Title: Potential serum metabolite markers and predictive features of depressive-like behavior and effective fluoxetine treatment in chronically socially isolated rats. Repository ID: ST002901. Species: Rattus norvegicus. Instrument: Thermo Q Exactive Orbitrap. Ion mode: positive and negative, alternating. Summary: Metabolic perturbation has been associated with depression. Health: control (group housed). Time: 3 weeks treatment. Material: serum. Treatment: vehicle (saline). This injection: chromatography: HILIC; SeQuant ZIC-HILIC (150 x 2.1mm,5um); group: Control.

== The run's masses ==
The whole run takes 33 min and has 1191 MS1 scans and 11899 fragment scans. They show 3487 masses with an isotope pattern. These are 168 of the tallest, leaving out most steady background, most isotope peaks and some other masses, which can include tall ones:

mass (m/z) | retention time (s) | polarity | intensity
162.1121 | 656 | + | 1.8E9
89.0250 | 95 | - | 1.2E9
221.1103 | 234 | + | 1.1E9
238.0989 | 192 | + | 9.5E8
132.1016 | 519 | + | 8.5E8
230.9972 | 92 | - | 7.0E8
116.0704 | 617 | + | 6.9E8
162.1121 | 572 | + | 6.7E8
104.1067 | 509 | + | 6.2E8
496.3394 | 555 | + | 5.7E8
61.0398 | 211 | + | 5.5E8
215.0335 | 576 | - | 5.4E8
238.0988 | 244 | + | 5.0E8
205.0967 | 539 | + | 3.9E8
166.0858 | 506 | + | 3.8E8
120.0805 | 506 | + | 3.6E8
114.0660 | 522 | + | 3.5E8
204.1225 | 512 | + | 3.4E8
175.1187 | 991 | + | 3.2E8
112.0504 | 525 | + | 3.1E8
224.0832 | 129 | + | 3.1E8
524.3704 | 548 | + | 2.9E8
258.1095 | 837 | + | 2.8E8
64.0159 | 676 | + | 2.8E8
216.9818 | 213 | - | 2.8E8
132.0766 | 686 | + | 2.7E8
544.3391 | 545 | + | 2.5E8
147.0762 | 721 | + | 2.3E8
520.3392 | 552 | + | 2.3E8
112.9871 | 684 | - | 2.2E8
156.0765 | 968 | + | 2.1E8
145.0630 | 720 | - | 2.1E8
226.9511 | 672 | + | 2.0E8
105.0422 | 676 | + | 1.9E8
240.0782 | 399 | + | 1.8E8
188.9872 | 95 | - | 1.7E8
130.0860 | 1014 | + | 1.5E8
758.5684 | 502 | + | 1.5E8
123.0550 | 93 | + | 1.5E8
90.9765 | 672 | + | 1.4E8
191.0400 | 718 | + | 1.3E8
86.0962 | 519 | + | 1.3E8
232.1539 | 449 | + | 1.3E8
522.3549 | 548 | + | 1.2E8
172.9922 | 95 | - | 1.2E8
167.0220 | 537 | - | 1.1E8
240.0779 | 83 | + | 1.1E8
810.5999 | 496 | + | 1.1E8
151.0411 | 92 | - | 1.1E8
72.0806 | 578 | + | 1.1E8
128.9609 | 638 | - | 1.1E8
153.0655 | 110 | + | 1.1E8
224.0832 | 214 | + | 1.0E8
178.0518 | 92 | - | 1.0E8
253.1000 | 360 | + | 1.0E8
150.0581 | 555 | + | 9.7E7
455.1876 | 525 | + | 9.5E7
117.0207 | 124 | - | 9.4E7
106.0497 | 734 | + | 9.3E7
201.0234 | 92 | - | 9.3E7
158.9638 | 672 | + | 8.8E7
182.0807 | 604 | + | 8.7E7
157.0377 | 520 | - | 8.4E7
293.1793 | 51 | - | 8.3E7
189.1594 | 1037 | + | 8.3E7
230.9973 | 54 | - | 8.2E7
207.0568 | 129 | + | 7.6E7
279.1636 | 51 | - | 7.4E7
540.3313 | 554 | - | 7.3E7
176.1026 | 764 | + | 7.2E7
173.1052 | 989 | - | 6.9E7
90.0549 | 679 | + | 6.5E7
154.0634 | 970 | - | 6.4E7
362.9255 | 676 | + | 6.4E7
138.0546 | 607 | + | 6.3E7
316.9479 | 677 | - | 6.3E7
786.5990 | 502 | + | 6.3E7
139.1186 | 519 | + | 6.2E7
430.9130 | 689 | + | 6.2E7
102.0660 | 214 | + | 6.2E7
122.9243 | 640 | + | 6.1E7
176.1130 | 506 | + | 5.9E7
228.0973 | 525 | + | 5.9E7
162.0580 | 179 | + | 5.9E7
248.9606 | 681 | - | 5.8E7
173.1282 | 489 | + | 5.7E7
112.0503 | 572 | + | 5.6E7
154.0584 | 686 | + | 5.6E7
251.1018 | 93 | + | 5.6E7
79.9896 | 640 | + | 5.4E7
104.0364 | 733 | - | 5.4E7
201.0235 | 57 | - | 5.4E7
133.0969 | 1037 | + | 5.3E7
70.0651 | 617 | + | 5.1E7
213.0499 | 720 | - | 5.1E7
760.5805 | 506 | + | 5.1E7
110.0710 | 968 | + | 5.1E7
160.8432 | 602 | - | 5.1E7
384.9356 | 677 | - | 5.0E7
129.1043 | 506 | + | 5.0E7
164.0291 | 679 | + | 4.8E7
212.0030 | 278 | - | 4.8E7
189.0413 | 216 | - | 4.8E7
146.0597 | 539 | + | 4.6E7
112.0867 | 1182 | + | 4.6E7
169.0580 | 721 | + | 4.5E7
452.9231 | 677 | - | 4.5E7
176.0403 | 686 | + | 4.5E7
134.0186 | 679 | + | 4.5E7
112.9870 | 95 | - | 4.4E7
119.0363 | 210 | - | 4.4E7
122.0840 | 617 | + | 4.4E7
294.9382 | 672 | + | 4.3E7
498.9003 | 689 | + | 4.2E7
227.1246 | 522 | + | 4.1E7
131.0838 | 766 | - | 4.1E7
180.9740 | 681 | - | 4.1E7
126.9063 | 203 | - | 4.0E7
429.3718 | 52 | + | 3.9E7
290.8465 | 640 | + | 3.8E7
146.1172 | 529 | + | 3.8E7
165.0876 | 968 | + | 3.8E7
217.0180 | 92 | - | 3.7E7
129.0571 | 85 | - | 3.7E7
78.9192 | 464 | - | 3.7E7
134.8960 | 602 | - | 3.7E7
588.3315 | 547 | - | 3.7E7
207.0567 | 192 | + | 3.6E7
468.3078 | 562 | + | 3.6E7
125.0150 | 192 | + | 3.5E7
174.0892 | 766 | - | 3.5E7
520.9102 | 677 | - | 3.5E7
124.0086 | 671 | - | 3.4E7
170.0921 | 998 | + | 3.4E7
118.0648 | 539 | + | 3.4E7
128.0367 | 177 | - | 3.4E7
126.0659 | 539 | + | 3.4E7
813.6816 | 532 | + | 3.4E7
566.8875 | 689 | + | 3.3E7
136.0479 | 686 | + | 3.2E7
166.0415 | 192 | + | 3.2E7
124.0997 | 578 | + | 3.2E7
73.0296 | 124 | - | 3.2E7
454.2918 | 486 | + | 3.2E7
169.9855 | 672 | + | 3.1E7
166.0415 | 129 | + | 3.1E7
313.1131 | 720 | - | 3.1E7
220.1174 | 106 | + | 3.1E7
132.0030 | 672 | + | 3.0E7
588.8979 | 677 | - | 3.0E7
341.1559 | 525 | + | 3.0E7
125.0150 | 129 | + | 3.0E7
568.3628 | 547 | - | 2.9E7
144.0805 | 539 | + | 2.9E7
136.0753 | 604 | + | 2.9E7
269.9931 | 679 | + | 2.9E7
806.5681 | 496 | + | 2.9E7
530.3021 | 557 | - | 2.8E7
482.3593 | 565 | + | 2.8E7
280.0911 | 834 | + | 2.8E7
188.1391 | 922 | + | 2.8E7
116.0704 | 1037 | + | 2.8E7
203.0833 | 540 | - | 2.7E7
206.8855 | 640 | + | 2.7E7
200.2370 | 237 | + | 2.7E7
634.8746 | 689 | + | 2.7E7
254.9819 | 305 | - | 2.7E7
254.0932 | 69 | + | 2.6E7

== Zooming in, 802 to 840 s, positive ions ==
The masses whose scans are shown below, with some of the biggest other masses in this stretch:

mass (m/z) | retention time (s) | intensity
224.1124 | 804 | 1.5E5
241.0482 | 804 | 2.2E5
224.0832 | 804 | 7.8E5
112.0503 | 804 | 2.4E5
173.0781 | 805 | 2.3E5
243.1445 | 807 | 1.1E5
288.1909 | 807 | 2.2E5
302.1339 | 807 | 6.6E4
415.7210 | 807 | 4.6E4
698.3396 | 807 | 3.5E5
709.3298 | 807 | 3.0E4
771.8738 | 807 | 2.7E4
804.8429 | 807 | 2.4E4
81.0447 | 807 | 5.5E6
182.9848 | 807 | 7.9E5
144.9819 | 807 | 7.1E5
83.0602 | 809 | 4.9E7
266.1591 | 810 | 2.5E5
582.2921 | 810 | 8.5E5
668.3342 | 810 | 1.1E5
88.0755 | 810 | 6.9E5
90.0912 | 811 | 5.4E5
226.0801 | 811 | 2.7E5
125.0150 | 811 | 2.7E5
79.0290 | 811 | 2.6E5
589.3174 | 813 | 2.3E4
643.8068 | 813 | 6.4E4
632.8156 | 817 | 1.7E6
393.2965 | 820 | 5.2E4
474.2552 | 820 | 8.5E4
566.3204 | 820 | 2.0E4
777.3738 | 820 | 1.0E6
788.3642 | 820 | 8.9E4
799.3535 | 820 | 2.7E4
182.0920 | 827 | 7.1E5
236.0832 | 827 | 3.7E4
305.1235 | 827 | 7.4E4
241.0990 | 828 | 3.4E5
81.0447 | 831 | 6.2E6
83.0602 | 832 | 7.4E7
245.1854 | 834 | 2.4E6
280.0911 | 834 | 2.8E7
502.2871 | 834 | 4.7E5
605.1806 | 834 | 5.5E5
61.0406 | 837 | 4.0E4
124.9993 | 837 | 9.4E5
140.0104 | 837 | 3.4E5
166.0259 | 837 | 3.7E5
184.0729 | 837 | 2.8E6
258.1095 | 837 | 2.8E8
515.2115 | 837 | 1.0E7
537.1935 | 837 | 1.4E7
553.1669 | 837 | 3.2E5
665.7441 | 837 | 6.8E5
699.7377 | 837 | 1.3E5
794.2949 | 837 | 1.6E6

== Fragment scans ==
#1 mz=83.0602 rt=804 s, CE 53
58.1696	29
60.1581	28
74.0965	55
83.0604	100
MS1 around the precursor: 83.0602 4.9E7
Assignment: Tentative composition C4H7N2+. This scan alone may not settle the call. Some main peaks are unassigned, so the spectrum may be mixed.

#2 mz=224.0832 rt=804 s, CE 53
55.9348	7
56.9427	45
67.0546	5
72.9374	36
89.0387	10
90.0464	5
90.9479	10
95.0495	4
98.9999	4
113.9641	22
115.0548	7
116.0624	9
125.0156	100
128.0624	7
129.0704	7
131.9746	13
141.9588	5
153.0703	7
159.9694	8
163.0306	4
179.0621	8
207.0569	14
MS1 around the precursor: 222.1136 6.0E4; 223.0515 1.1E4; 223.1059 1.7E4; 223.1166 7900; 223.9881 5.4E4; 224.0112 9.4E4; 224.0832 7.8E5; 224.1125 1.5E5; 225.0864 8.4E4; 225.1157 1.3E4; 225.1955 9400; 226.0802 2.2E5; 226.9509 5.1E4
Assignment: The ion is C12H15ClNO+. Some main peaks are unassigned, so the spectrum may be mixed.

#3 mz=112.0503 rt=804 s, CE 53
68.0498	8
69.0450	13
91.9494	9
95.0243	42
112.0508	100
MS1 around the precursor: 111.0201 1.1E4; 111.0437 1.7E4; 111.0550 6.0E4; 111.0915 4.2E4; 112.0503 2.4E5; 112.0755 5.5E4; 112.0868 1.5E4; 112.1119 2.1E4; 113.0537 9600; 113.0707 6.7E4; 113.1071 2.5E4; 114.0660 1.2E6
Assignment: Tentatively Cytosine, N=c1ccnc(O)[nH]1 or a related isomer (C4H5N3O, [M+H]+).
Peak assignments:
112.0508 precursor
95.0243 C4H3N2O+ (loss of NH3)
69.0450 C3H5N2+ (loss of HNCO)
Chance of each structure for C4H5N3O [M+H]+:
Cytosine, N=c1ccnc(O)[nH]1 0.41
Imexon, NC1=NC(=O)N2CC12 0.03
something else 0.56

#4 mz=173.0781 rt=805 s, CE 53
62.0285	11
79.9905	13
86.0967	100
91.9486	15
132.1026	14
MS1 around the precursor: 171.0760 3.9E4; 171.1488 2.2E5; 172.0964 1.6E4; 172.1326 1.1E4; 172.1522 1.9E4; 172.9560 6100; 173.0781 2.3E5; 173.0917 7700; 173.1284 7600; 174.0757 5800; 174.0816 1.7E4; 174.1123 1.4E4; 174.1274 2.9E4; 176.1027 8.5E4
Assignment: No confident formula. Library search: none.

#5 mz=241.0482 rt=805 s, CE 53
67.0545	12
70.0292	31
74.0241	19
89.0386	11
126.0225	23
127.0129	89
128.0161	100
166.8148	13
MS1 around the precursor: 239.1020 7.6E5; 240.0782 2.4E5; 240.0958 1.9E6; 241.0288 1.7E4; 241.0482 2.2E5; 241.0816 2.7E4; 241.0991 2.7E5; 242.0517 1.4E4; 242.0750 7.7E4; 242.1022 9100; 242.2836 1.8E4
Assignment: No confident formula. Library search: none. The spectrum may be mixed.

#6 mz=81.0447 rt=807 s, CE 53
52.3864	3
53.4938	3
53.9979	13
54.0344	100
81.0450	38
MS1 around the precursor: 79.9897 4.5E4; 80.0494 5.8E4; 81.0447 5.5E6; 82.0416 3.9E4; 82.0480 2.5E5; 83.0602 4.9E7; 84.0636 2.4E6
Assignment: C4H5N2+; most likely C4H4N2 as [M+H]+. No structure assigned.
Peak assignments:
81.0450 precursor
54.0344 C3H4N+ (loss of HCN)
Chance of each structure for C4H4N2 [M+H]+:
Pyrimidine, c1cncnc1 0.29
Pyridazine, c1ccnnc1 0.07
Pyrazine, c1cnccn1 0.07
something else 0.57

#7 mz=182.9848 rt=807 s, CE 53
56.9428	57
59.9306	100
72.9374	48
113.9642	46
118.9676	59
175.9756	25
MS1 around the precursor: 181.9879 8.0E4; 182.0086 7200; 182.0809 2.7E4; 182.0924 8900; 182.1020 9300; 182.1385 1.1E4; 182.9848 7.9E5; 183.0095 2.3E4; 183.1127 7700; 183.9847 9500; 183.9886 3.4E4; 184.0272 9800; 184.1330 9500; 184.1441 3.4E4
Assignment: Reads as inorganic or metal-containing ion.

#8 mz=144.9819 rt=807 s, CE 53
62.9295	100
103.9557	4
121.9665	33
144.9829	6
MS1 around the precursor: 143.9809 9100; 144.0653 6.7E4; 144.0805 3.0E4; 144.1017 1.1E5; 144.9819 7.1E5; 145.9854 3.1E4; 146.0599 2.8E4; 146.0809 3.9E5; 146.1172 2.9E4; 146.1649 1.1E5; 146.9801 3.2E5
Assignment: Reads as inorganic or metal-containing ion.

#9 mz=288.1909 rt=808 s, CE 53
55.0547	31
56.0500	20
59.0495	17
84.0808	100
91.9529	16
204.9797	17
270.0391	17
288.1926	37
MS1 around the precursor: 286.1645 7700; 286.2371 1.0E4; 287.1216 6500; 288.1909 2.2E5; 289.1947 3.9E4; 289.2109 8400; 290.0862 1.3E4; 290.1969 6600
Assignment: Tentative composition C13H26N3O4+. This scan alone may not settle the call.
Peak assignments:
288.1926 precursor
84.0808 C5H10N+
59.0495 C3H7O+
56.0500 C3H6N+
55.0547 C4H7+
Chance of each structure for C13H25N3O4 [M+H]+:
COCC(=O)NCC1OCC(NC2CCNCC2)C1O 0.17
something else 0.83

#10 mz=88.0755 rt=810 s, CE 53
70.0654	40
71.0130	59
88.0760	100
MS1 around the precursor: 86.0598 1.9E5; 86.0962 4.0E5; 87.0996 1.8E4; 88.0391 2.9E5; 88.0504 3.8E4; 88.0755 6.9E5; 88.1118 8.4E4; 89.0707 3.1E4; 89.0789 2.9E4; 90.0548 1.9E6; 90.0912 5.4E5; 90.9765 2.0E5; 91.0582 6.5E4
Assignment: C4H10NO+; most likely C4H9NO as [M+H]+. No structure assigned.

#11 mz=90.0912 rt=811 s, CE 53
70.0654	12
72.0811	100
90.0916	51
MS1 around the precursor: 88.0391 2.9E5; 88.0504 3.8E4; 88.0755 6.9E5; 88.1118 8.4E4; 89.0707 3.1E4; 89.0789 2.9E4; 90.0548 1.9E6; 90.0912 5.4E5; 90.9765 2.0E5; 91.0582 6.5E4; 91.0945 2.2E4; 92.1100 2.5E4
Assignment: [M+H]+ of C4H11NO; best candidate, uncertain: Dimethylethanolamine, CN(C)CCO. Class: Organonitrogen compounds. The spectrum may be mixed.
Peak assignments:
90.0916 precursor
72.0811 C4H10N+ (loss of H2O)
Chance of each structure for C4H11NO [M+H]+:
Dimethylethanolamine, CN(C)CCO 0.58
something else 0.42

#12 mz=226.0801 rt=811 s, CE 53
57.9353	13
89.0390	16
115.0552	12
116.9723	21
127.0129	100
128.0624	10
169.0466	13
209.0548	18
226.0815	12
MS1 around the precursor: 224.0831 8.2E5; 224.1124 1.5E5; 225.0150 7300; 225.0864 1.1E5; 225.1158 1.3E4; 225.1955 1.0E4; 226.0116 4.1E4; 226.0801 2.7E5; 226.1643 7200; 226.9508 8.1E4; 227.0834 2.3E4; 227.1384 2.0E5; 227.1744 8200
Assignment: The ion is C12H15ClNO+. The selected precursor is its M+2 isotope peak.

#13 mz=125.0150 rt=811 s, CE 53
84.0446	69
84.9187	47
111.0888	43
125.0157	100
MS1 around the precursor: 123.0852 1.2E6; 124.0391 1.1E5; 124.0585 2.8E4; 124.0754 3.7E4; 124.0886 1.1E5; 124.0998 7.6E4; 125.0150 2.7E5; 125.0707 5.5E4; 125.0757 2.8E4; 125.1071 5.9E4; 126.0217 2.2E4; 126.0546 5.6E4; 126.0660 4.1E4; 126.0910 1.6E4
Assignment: Tentative composition C7H6Cl+. This scan alone may not settle the call.

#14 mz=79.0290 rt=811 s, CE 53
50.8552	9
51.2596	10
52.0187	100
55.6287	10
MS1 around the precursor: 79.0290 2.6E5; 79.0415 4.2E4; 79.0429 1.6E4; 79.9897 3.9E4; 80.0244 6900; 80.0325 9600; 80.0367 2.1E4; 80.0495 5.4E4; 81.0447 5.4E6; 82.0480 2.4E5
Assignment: C4H3N2+; most likely C4H2N2 as [M+H]+. No structure assigned. This scan alone may not settle the call.
Peak assignments:
52.0187 C3H2N+ (loss of HCN)
Chance of each structure for C4H2N2 [M+H]+:
fumaronitrile, N#CC=CC#N 0.38
2-methylidenepropanedinitrile, C=C(C#N)C#N 0.05
something else 0.57

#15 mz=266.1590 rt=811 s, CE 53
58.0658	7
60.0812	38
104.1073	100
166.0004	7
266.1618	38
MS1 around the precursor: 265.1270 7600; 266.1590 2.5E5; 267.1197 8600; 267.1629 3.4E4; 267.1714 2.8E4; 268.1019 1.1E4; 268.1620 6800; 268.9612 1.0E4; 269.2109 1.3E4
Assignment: C11H24NO6+; most likely C11H24NO6 as [M]+. No structure assigned. This scan alone may not settle the call.
Peak assignments:
266.1618 precursor
104.1073 C5H14NO+ (loss of C6H10O5)
60.0812 C3H10N+
58.0658 C3H8N+
Chance of each structure for C11H24NO6 [M]+:
C[N+](C)(C)CCOC1OC(CO)C(O)C(O)C1O 0.35
C[N+](C)(C)CCOCC1OC(O)C(O)C(O)C1O 0.03
something else 0.62

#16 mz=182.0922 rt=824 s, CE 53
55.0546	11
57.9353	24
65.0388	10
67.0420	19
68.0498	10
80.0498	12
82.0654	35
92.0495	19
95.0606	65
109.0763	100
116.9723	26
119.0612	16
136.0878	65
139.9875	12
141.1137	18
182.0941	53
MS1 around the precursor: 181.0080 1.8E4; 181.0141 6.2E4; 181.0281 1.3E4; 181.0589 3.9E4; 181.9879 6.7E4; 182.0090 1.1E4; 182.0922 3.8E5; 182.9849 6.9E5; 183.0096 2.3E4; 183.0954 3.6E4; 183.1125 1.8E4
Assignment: C8H12N3O2+; most likely C8H11N3O2 as [M+H]+. No structure assigned. Class: Carboxylic acids and derivatives.
Peak assignments:
182.0941 precursor
136.0878 C7H10N3+ (loss of CH2O2)
119.0612 C7H7N2+ (loss of CH5NO2)
109.0763 C6H9N2+ (loss of C2H3NO2)
95.0606 C5H7N2+ (loss of C3H5NO2)
92.0495 C6H6N+ (loss of C2H6N2O2)
82.0654 C5H8N+ (loss of C3H4N2O2)
80.0498 C5H6N+ (loss of C3H6N2O2)
68.0498 C4H6N+ (loss of C4H6N2O2)
65.0388 C5H5+ (loss of C3H7N3O2)
55.0546 C4H7+ (loss of C4H5N3O2)
Chance of each structure for C8H11N3O2 [M+H]+:
Cn1cnc2c1CC(C(=O)O)NC2 0.08
CC1NC(C(=O)O)Cc2[nH]cnc21 0.05
something else 0.87

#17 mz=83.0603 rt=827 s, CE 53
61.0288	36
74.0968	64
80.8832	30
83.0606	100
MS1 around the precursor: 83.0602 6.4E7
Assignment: Tentative composition C4H7N2+. Some main peaks are unassigned, so the spectrum may be mixed.

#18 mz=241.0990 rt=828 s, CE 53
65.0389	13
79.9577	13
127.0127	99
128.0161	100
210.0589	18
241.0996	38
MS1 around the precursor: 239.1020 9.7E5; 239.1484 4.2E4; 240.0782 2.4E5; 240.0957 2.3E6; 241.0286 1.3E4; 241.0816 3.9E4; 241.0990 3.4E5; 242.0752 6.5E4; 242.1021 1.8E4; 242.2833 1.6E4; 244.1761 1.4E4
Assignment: Neutral losses: CH5N to 210.0589. No confident formula. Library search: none.

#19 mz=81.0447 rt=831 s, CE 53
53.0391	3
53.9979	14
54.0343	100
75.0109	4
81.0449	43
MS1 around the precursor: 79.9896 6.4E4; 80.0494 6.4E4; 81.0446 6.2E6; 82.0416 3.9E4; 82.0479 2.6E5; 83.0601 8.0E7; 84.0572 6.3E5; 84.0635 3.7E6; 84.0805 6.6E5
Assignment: C4H5N2+; most likely C4H4N2 as [M+H]+. No structure assigned.
Peak assignments:
81.0449 precursor
54.0343 C3H4N+ (loss of HCN)
Chance of each structure:
Pyrimidine, c1cncnc1 as [M+H]+ 0.18
1H-imidazol-5-ylmethanol, OCc1cnc[nH]1 as [M+H-H2O]+ 0.07
Pyrazine, c1cnccn1 as [M+H]+ 0.03
something else 0.72

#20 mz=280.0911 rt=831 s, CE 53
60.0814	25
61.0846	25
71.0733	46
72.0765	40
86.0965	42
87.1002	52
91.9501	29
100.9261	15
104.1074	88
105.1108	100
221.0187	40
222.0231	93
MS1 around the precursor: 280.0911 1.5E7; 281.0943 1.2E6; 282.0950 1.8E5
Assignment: The ion is C8H20NNaO6P+. Some main peaks are unassigned, so the spectrum may be mixed.

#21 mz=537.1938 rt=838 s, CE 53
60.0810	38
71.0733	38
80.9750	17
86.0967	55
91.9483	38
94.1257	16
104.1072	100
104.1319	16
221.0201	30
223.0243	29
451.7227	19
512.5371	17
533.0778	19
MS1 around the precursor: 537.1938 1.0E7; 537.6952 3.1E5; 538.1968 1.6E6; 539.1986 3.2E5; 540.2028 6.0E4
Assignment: Comes out with scan 20, and the two masses fit one molecule, C8H20NO6P, as [M+Na]+ there and [2M+Na]+ here. [2M+Na]+ of C8H20NO6P; best candidate, uncertain: Glycero-3-phosphocholine, C[N+](C)(C)CCOP(=O)([O-])OCC(O)CO. Class: Glycerophospholipids. This ion alone may not settle the call.
Peak assignments:
104.1072 C5H14NO+
86.0967 C5H12N+
60.0810 C3H10N+

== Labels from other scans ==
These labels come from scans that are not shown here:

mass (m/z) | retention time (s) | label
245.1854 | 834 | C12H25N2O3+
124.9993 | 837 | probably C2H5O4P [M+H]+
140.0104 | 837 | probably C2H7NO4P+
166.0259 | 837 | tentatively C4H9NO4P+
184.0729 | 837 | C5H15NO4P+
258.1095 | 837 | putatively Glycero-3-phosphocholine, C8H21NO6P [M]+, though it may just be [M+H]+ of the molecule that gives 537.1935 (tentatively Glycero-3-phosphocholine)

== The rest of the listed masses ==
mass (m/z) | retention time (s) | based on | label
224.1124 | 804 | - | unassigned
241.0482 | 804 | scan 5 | unassigned
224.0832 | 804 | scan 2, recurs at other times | probably C12H15ClNO+ (the spectrum may be mixed) (perhaps background, or a peak's tail)
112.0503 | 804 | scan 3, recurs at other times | tentatively Cytosine or an isomer, C4H5N3O [M+H]+ (perhaps background, or a peak's tail)
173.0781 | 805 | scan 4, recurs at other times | unassigned (perhaps background, or a peak's tail)
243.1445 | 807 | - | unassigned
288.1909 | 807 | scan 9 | tentatively C13H26N3O4+
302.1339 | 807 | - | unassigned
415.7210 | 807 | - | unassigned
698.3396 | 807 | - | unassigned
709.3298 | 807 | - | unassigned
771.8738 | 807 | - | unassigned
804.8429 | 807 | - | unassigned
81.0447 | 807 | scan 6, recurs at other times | probably C4H4N2 [M+H]+ (perhaps background, or a peak's tail)
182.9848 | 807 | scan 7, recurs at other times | probably an inorganic or metal-containing ion (perhaps background, or a peak's tail)
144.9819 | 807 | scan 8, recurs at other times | probably an inorganic or metal-containing ion (perhaps background, or a peak's tail)
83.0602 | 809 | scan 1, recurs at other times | tentatively C4H7N2+ (the spectrum may be mixed) (perhaps background, or a peak's tail)
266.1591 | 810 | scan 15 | probably C11H24NO6 [M]+
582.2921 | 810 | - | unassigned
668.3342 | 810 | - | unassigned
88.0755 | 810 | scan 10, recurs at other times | probably C4H9NO [M+H]+ (perhaps background, or a peak's tail)
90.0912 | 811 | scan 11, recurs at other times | tentatively Dimethylethanolamine, C4H11NO [M+H]+ (the spectrum may be mixed) (perhaps background, or a peak's tail)
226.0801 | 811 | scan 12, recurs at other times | perhaps an isotope peak of C12H15ClNO+ (perhaps background, or a peak's tail)
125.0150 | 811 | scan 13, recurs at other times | tentatively C7H6Cl+ (perhaps background, or a peak's tail)
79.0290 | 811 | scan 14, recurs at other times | probably C4H2N2 [M+H]+ (perhaps background, or a peak's tail)
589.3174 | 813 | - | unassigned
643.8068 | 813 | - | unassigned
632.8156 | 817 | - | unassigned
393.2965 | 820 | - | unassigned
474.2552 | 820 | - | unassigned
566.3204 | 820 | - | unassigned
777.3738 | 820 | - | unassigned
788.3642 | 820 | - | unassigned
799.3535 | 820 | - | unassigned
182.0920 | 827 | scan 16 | probably C8H11N3O2 [M+H]+
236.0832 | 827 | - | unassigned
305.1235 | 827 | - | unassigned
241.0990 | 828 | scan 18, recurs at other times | unassigned (perhaps background, or a peak's tail)
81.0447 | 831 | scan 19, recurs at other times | probably C4H4N2 [M+H]+ (perhaps background, or a peak's tail)
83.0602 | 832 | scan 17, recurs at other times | tentatively C4H7N2+ (the spectrum may be mixed) (perhaps background, or a peak's tail)
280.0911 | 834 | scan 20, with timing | probably [M+Na]+ of the molecule that gives 537.1935 (tentatively Glycero-3-phosphocholine)
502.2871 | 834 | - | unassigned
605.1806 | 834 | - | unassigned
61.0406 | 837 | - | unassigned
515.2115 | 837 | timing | probably [2M+H]+ of the molecule that gives 537.1935 (tentatively Glycero-3-phosphocholine)
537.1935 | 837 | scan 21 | tentatively Glycero-3-phosphocholine, C8H20NO6P [2M+Na]+
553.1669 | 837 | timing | probably [2M+K]+ of the molecule that gives 537.1935 (tentatively Glycero-3-phosphocholine)
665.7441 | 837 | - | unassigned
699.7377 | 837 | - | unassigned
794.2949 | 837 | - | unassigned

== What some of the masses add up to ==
- At 837 s, 4 masses probably come from one molecule, tentatively Glycero-3-phosphocholine (C8H20NO6P): 537.1935 [2M+Na]+, 280.0911 [M+Na]+, 515.2115 [2M+H]+ and 553.1669 [2M+K]+.